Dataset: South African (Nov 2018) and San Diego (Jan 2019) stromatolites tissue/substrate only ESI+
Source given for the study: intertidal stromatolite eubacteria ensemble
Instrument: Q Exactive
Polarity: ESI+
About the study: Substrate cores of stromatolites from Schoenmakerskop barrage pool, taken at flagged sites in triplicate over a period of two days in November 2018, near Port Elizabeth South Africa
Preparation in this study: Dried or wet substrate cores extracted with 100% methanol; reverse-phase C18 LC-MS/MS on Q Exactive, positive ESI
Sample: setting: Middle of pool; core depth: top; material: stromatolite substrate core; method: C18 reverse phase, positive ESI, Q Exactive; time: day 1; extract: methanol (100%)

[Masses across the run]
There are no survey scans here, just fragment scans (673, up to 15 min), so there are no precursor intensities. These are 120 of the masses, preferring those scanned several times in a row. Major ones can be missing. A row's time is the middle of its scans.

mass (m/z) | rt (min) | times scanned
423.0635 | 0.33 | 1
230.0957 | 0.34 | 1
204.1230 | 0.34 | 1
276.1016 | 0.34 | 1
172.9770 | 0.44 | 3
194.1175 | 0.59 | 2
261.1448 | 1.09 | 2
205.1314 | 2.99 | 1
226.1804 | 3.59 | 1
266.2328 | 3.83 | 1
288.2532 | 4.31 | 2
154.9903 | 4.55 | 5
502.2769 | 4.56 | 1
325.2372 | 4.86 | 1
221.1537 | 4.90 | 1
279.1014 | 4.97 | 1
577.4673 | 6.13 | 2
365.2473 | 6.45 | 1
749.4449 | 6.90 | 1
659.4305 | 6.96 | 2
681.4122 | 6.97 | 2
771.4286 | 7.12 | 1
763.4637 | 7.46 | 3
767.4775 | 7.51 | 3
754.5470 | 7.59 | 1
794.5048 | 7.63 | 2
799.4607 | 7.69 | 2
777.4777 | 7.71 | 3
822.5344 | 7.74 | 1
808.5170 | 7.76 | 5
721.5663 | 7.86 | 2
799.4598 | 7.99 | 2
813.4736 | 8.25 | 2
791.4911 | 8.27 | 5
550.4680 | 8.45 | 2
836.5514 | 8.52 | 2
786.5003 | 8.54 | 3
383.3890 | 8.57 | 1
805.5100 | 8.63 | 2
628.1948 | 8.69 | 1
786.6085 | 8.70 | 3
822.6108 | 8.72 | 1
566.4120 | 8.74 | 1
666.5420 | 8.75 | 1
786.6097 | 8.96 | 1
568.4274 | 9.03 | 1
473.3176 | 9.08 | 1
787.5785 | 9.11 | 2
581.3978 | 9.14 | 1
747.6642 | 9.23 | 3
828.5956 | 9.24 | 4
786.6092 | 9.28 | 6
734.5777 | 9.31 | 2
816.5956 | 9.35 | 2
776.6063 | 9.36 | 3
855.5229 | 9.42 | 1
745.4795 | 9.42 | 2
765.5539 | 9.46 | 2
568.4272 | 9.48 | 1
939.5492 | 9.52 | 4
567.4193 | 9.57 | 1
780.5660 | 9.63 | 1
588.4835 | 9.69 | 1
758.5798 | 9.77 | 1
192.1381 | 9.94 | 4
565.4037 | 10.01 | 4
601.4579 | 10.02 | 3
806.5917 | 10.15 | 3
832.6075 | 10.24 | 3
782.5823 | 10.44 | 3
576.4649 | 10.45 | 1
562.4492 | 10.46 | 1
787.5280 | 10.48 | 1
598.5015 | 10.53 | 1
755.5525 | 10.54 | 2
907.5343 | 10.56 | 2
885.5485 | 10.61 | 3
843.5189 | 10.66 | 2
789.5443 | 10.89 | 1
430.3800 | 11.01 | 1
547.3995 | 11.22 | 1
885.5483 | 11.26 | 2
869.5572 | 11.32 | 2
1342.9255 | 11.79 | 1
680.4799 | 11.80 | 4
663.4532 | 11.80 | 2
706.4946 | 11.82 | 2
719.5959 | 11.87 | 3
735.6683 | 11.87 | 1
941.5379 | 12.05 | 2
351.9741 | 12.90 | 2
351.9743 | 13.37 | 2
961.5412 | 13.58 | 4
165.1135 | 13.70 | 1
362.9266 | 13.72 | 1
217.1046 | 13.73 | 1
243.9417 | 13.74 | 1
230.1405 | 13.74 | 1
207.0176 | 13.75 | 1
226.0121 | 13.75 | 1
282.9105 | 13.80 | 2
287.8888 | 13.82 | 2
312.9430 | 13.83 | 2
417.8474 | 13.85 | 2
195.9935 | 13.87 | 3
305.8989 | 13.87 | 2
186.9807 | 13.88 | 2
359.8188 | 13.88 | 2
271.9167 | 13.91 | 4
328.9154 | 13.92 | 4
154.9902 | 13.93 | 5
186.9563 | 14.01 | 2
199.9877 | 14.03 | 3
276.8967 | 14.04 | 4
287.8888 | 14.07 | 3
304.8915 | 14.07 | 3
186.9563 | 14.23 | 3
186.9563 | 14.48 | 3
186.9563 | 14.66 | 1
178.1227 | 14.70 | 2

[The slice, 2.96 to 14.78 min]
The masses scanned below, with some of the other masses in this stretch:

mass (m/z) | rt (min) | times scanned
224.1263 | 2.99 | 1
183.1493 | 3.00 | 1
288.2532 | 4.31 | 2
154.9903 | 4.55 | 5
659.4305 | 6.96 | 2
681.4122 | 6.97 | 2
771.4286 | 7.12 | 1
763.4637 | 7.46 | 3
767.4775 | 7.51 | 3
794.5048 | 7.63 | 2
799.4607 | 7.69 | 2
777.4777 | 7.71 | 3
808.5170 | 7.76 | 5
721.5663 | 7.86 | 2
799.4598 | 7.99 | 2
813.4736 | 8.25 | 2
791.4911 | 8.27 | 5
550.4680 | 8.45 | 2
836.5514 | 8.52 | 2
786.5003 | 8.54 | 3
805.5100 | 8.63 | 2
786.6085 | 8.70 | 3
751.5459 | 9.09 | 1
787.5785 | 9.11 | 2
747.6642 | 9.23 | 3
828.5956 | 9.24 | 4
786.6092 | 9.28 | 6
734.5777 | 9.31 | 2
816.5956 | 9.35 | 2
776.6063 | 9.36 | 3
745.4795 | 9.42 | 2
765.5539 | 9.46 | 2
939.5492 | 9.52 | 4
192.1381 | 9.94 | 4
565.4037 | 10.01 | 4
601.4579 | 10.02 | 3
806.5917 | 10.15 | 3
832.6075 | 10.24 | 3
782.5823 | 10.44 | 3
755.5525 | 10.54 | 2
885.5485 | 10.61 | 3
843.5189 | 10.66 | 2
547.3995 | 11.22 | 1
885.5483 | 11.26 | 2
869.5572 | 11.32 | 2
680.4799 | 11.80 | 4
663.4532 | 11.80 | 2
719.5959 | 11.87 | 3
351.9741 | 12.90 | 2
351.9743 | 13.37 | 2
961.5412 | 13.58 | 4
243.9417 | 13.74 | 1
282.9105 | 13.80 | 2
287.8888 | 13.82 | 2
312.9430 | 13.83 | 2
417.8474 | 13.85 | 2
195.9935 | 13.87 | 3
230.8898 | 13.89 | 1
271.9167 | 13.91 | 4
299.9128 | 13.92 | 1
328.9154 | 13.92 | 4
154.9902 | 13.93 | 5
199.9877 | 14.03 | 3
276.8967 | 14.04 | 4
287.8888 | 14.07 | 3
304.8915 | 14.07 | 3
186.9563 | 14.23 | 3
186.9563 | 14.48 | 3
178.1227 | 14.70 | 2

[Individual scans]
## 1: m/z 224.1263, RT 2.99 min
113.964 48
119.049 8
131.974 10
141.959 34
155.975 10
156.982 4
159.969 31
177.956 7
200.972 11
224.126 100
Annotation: Reads as inorganic or metal-containing ion. Confidence 0.80.

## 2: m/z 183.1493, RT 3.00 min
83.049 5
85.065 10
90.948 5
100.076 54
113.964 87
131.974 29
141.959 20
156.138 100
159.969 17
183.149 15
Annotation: Likely formula C10H18N2O ([M+H]+, ion C10H19N2O+). A better scan would help confirm this. Confidence 0.74.
Peaks:
  183.149 = precursor
  156.138 = C9H18NO+ (HCN lost)
  100.076 = C5H10NO+ (C5H9N lost)
  85.065 = C5H9O+ (C5H10N2 lost)
  83.049 = C5H7O+

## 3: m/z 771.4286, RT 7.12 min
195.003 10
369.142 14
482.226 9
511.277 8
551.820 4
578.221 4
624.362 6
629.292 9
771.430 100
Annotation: Likely formula C42H60N4O8 ([M+Na]+, ion C42H60N4NaO8+). Confidence 0.84. Class: Peptidomimetics. Another ion of the same compound would help confirm this.
Peaks:
  771.430 = precursor
  629.292 = C33H42N4NaO7+

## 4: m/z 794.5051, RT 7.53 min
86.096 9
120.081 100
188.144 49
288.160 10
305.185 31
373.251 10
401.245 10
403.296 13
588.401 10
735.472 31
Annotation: Best ion formula, uncertain: C44H68N5O8+. Another ion of the same compound would help confirm this. Confidence 0.66.
Peaks:
  735.472 = C42H63N4O7+ (C2H5NO lost)
  588.401 = C33H54N3O6+
  403.296 = C24H39N2O3+
  305.185 = C17H25N2O3+
  288.160 = C17H22NO3+
  188.144 = C13H18N+
  120.081 = C8H10N+
  86.096 = C5H12N+

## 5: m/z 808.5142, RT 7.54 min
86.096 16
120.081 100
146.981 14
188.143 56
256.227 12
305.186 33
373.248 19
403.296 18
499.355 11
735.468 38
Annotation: A weak lead: PS 38:6, C44H74NO10P, [M+H]+. A better scan would help confirm this. Confidence 0.66.
Peaks:
  499.355 = C28H52O5P+
  403.296 = C22H44O4P+
  373.248 = C20H38O4P+
  305.186 = C15H30O4P+
  256.227 = C15H30NO2+
  188.143 = C13H18N+
  120.081 = C8H10N+
  86.096 = C5H12N+

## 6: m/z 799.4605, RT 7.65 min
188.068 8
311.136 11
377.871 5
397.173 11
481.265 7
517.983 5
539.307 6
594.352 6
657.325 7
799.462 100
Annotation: Likely formula C44H64N4O8 ([M+Na]+, ion C44H64N4NaO8+). Another ion of the same compound would help confirm this. Confidence 0.75.
Peaks:
  799.462 = precursor
  657.325 = C35H46N4NaO7+
  188.068 = C9H11NNaO2+

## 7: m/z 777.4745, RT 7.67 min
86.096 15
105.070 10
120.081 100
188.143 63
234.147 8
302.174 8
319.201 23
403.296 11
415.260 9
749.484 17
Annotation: Appears at about the same time as scan 6, and together they fit one molecule, C44H64N4O8, as [M+Na]+ there and [M+H]+ here. That would make the ion C44H65N4O8+.
Peaks:
  749.484 = C43H65N4O7+ (CO lost)
  403.296 = C24H39N2O3+
  319.201 = C18H27N2O3+
  302.174 = C18H24NO3+
  188.143 = C13H18N+
  120.081 = C8H10N+
  105.070 = C8H9+
  86.096 = C5H12N+

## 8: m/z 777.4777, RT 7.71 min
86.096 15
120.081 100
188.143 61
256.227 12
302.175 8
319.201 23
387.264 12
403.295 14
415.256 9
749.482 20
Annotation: Comes out with scan 6, and together they fit one molecule, C44H64N4O8, as [M+Na]+ there and [M+H]+ here. That would make the ion C44H65N4O8+.
Peaks:
  749.482 = C43H65N4O7+ (CO lost)
  415.256 = C19H35N4O6+
  403.295 = C24H39N2O3+
  387.264 = C23H35N2O3+
  319.201 = C18H27N2O3+
  302.175 = C18H24NO3+
  256.227 = C15H30NO2+
  188.143 = C13H18N+
  120.081 = C8H10N+
  86.096 = C5H12N+

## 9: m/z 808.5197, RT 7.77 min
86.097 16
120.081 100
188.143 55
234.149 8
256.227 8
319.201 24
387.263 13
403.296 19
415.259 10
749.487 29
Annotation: By mass alone: 120.081 C8H10N+, 86.097 C5H12N+.

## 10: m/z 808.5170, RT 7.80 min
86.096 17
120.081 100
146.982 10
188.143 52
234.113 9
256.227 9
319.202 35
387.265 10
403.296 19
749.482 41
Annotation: By mass alone: 120.081 C8H10N+, 86.096 C5H12N+.

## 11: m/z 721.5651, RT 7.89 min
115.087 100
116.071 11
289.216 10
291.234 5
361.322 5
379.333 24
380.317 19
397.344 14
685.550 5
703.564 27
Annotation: By mass alone: 116.071 C5H10NO2+, 115.087 C5H11N2O+.

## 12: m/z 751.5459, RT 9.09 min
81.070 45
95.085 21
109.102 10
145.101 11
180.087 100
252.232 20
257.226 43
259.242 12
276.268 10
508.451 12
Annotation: By mass alone: 145.101 C11H13+, 109.102 C8H13+, 95.085 C7H11+, 81.070 C6H9+. Formula candidates: C42H75N2O9+ 0.10.

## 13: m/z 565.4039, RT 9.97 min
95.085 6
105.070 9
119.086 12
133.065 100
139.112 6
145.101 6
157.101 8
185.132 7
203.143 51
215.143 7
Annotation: [M+H]+ of Canthaxanthin (Euglenanone) (C40H52O2); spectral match. CC(C=CC=C(C)C=CC1=C(C)C(=O)CCC1(C)C)=CC=CC=C(C)C=CC=C(C)C=CC1=C(C)C(=O)CCC1(C)C.
Peaks:
  215.143 = C15H19O+
  203.143 = C14H19O+
  185.132 = C14H17+
  157.101 = C12H13+
  145.101 = C11H13+
  139.112 = C9H15O+
  133.065 = C9H9O+
  119.086 = C9H11+
  105.070 = C8H9+
  95.085 = C7H11+

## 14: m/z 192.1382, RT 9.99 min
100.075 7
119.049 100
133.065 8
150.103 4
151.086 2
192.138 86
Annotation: The ion is C12H18NO+. Confidence 1.00.
Peaks:
  192.138 = precursor
  133.065 = C9H9O+ (C3H9N lost)
  119.049 = C8H7O+ (C4H11N lost)
  100.075 = C5H10NO+ (C7H8 lost)

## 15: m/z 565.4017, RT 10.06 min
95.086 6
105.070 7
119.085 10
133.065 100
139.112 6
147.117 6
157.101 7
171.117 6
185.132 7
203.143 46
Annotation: Canthaxanthin (Euglenanone), C40H52O2, [M+H]+, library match (level 2). SMILES CC(C=CC=C(C)C=CC1=C(C)C(=O)CCC1(C)C)=CC=CC=C(C)C=CC=C(C)C=CC1=C(C)C(=O)CCC1(C)C.
Peaks:
  203.143 = C14H19O+
  185.132 = C14H17+
  171.117 = C13H15+
  157.101 = C12H13+
  147.117 = C11H15+
  139.112 = C9H15O+
  133.065 = C9H9O+
  119.085 = C9H11+
  105.070 = C8H9+
  95.086 = C7H11+

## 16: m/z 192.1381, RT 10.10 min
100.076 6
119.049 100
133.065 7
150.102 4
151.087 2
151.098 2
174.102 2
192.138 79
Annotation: The ion is C12H18NO+. Confidence 1.00.
Peaks:
  192.138 = precursor
  133.065 = C9H9O+ (C3H9N lost)
  119.049 = C8H7O+ (C4H11N lost)
  100.076 = C5H10NO+ (C7H8 lost)

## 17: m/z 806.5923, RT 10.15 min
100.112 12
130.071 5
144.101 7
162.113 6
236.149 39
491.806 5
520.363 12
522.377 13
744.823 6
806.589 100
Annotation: Fragments are those of a DGTS or DGTA betaine lipid. Mass fits DGTS 40:9, C50H79NO7, as [M+H]+.
Peaks:
  806.589 = precursor
  522.377 = C30H52NO6+
  520.363 = C30H50NO6+
  236.149 = C10H22NO5+
  162.113 = C7H16NO3+
  144.101 = C7H14NO2+
  100.112 = C6H14N+

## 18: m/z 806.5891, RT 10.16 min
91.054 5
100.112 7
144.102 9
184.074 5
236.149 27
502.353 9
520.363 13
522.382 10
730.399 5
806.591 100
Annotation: [M+H]+ of DGTS 40:9, C50H79NO7 (rule-based lipid annotation). Sum composition; the individual chains are not resolved.
Peaks:
  806.591 = precursor
  522.382 = C30H52NO6+
  520.363 = C30H50NO6+
  502.353 = C30H48NO5+
  236.149 = C10H22NO5+
  144.102 = C7H14NO2+
  100.112 = C6H14N+
  91.054 = C7H7+

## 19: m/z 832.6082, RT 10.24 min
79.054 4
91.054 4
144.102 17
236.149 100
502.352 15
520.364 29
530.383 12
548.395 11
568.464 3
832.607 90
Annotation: Lipid: DGTS 42:10 (C52H81NO7, [M+H]+).
Peaks:
  832.607 = precursor
  548.395 = C32H54NO6+
  530.383 = C32H52NO5+
  520.364 = C30H50NO6+
  502.352 = C30H48NO5+
  236.149 = C10H22NO5+
  144.102 = C7H14NO2+
  91.054 = C7H7+

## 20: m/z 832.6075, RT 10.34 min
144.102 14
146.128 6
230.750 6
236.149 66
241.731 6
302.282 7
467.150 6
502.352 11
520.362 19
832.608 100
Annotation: Lipid: DGTS 42:10 (C52H81NO7, [M+H]+). Only the total of carbons and double bonds is known.
Peaks:
  832.608 = precursor
  520.362 = C30H50NO6+
  502.352 = C30H48NO5+
  302.282 = C21H36N+
  236.149 = C10H22NO5+
  144.102 = C7H14NO2+

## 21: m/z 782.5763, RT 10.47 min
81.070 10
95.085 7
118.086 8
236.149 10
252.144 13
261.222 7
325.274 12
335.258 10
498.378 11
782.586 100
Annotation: Precursor ion composition C44H80NO10+; no structure assigned.
Peaks:
  782.586 = precursor
  498.378 = C28H52NO6+
  335.258 = C21H35O3+
  325.274 = C20H37O3+
  261.222 = C18H29O+
  252.144 = C10H22NO6+
  236.149 = C10H22NO5+
  118.086 = C5H12NO2+
  95.085 = C7H11+
  81.070 = C6H9+

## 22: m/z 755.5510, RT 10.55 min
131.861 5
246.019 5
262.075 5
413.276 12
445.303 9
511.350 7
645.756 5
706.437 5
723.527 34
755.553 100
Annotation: Mass differences fit CH4O to 723.527.

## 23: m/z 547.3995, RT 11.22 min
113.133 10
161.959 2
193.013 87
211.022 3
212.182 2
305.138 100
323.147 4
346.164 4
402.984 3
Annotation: Likely formula C33H54O6 ([M+H]+, ion C33H55O6+). Confidence 0.99. Class: Benzene and substituted derivatives.
Peaks:
  323.147 = C17H23O6+
  305.138 = C17H21O5+
  193.013 = C9H5O5+
  113.133 = C8H17+

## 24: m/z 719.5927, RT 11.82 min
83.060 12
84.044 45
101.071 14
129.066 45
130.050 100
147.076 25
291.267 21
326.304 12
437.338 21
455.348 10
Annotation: Best ion formula, uncertain: C43H79N2O6+. Confidence 0.69.
Candidates for C43H78N2O6 [M+H]+, with the chance of each:
  11% CCCCCCCCC=CCCCCCCCC(=O)OC(CCCCCCCC=CCCCCCCCC)CC(=O)NC(CCC(N)=O)C(=O)O (in silico)
  3% CCCCCCCCC=CCCCCCCCC(=O)OC(C=CCCCCCCCC)CCCCCCCCC(=O)NC(CCC(N)=O)C(=O)O (in silico)
  3% CCCCCCC=CCCCCCCCC(=O)OC(CCCC=CCCCCCCCC)CCCCCCCC(=O)NC(CCC(N)=O)C(=O)O (in silico)
  83% not listed
Peaks:
  455.348 = C25H47N2O5+
  437.338 = C25H45N2O4+
  326.304 = C20H40NO2+
  291.267 = C20H35O+
  147.076 = C5H11N2O3+
  130.050 = C5H8NO3+
  129.066 = C5H9N2O2+
  101.071 = C4H9N2O+
  84.044 = C4H6NO+
  83.060 = C4H7N2+

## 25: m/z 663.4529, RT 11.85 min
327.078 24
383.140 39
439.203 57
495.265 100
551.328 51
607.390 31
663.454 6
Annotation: Tris(2,4-di-tert-butylphenyl)phosphate, C42H63O4P, [M+H]+, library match (level 2). SMILES c1c(C(C)(C)C)ccc(OP(=O)(Oc2ccc(C(C)(C)C)cc2C(C)(C)C)Oc2ccc(C(C)(C)C)cc2C(C)(C)C)c1C(C)(C)C.
Peaks:
  663.454 = precursor
  607.390 = C38H56O4P+ (C4H8 lost)
  551.328 = C34H48O4P+
  495.265 = C30H40O4P+
  439.203 = C26H32O4P+
  383.140 = C22H24O4P+

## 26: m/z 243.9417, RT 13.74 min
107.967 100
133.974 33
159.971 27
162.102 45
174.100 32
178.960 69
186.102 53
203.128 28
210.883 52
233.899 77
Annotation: Unassigned.

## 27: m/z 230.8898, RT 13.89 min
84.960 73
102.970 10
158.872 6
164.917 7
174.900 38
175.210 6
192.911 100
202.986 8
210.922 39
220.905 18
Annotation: Reads as inorganic or metal-containing ion. Confidence 0.80.

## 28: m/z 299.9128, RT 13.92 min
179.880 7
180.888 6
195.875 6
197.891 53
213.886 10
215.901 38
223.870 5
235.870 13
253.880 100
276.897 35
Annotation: Reads as inorganic or metal-containing ion. Confidence 0.80.

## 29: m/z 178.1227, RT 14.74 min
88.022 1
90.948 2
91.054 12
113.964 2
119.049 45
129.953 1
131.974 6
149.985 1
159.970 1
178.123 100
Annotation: The ion is C11H16NO+. Confidence 1.00.
Candidates for C11H16NO [M]+, with the chance of each:
  12% [(E)-2-(4-hydroxyphenyl)ethenyl]-trimethylazanium, C[N+](C)(C)C=Cc1ccc(O)cc1
  10% trimethyl(phenacyl)azanium, C[N+](C)(C)CC(=O)c1ccccc1
  6% trimethyl-(4-methylbenzoyl)azanium, Cc1ccc(C(=O)[N+](C)(C)C)cc1
  5% (2-formylphenyl)methyl-trimethylazanium, C[N+](C)(C)Cc1ccccc1C=O
  67% not listed
Peaks:
  178.123 = precursor
  119.049 = C8H7O+ (C3H9N lost)
  91.054 = C7H7+ (C4H9NO lost)

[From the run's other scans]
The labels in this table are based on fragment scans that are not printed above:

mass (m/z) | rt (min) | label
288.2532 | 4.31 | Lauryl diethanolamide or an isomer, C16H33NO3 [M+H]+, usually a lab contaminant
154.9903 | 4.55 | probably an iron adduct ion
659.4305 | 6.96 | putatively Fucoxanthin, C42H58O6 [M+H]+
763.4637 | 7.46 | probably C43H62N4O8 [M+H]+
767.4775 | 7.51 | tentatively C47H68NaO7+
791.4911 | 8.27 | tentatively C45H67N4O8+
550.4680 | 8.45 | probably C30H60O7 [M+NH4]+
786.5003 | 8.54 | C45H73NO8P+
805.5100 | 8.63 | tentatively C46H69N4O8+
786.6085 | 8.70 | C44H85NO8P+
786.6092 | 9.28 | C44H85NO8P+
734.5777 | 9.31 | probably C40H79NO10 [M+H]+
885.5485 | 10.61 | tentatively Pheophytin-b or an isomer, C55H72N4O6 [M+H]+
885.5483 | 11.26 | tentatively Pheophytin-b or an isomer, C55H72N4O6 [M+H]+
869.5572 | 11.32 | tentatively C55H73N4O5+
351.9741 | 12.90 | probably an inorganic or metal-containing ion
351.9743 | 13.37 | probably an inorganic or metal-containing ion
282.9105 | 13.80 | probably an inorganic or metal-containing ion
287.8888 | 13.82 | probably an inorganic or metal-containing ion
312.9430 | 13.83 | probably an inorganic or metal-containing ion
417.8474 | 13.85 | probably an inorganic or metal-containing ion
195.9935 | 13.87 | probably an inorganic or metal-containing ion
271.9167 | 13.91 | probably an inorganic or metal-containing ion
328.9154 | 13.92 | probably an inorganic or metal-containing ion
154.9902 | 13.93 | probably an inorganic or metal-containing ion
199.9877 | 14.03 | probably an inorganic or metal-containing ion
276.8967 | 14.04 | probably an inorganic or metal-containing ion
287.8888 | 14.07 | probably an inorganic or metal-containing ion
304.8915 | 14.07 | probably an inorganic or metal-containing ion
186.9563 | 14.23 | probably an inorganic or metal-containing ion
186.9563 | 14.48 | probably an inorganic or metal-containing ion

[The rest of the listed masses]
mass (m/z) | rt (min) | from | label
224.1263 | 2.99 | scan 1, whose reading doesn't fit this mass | not assigned
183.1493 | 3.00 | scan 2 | probably C10H18N2O [M+H]+
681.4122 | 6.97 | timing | probably [M+Na]+ of the molecule that gives 659.4305 (putatively Fucoxanthin)
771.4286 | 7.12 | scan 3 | probably C42H60N4O8 [M+Na]+
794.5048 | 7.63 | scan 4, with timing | probably [M+NH4]+ of the molecule that gives 777.4777 (C44H64N4O8)
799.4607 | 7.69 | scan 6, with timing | probably [M+Na]+ of the molecule that gives 777.4777 (C44H64N4O8)
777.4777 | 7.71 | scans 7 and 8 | probably C44H64N4O8 [M+H]+
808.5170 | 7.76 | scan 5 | tentatively PS 38:6, C44H74NO10P [M+H]+
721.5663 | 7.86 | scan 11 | not assigned
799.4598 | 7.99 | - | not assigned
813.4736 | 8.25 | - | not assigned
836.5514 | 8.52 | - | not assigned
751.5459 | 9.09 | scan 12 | not assigned
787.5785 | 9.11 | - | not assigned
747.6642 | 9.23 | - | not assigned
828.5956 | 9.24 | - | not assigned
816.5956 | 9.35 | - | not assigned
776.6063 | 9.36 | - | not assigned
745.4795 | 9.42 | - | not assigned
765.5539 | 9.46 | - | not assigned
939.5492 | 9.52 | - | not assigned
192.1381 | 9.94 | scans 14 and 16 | C12H18NO+
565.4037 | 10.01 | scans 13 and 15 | putatively Canthaxanthin (Euglenanone), C40H52O2 [M+H]+
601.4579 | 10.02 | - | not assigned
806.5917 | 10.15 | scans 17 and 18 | DGTS 40:9, C50H79NO7 [M+H]+
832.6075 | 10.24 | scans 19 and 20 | DGTS 42:10, C52H81NO7 [M+H]+
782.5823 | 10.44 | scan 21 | C44H80NO10+
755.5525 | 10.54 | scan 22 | not assigned
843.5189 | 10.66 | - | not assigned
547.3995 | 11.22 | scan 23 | probably C33H54O6 [M+H]+
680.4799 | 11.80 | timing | probably [M+NH4]+ of the molecule that gives 663.4532 (putatively Tris(2,4-di-tert-butylphenyl)phosphate), usually a lab contaminant
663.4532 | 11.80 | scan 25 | putatively Tris(2,4-di-tert-butylphenyl)phosphate, C42H63O4P [M+H]+, usually a lab contaminant
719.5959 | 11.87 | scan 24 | tentatively C43H79N2O6+
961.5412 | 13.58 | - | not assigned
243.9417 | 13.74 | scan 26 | not assigned
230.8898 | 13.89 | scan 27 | probably an inorganic or metal-containing ion
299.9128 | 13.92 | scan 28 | probably an inorganic or metal-containing ion
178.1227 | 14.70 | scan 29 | C11H16NO+

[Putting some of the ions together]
- At 6.96 min, 2 masses probably come from one molecule, putatively Fucoxanthin (C42H58O6): 659.4305 [M+H]+ and 681.4122 [M+Na]+.
- At 7.71 min, 3 masses probably come from one molecule, C44H64N4O8: 777.4777 [M+H]+, 799.4607 [M+Na]+ and 794.5048 [M+NH4]+.
- At 11.80 min, 2 masses probably come from one molecule, putatively Tris(2,4-di-tert-butylphenyl)phosphate (C42H63O4P), usually a lab contaminant: 663.4532 [M+H]+ and 680.4799 [M+NH4]+.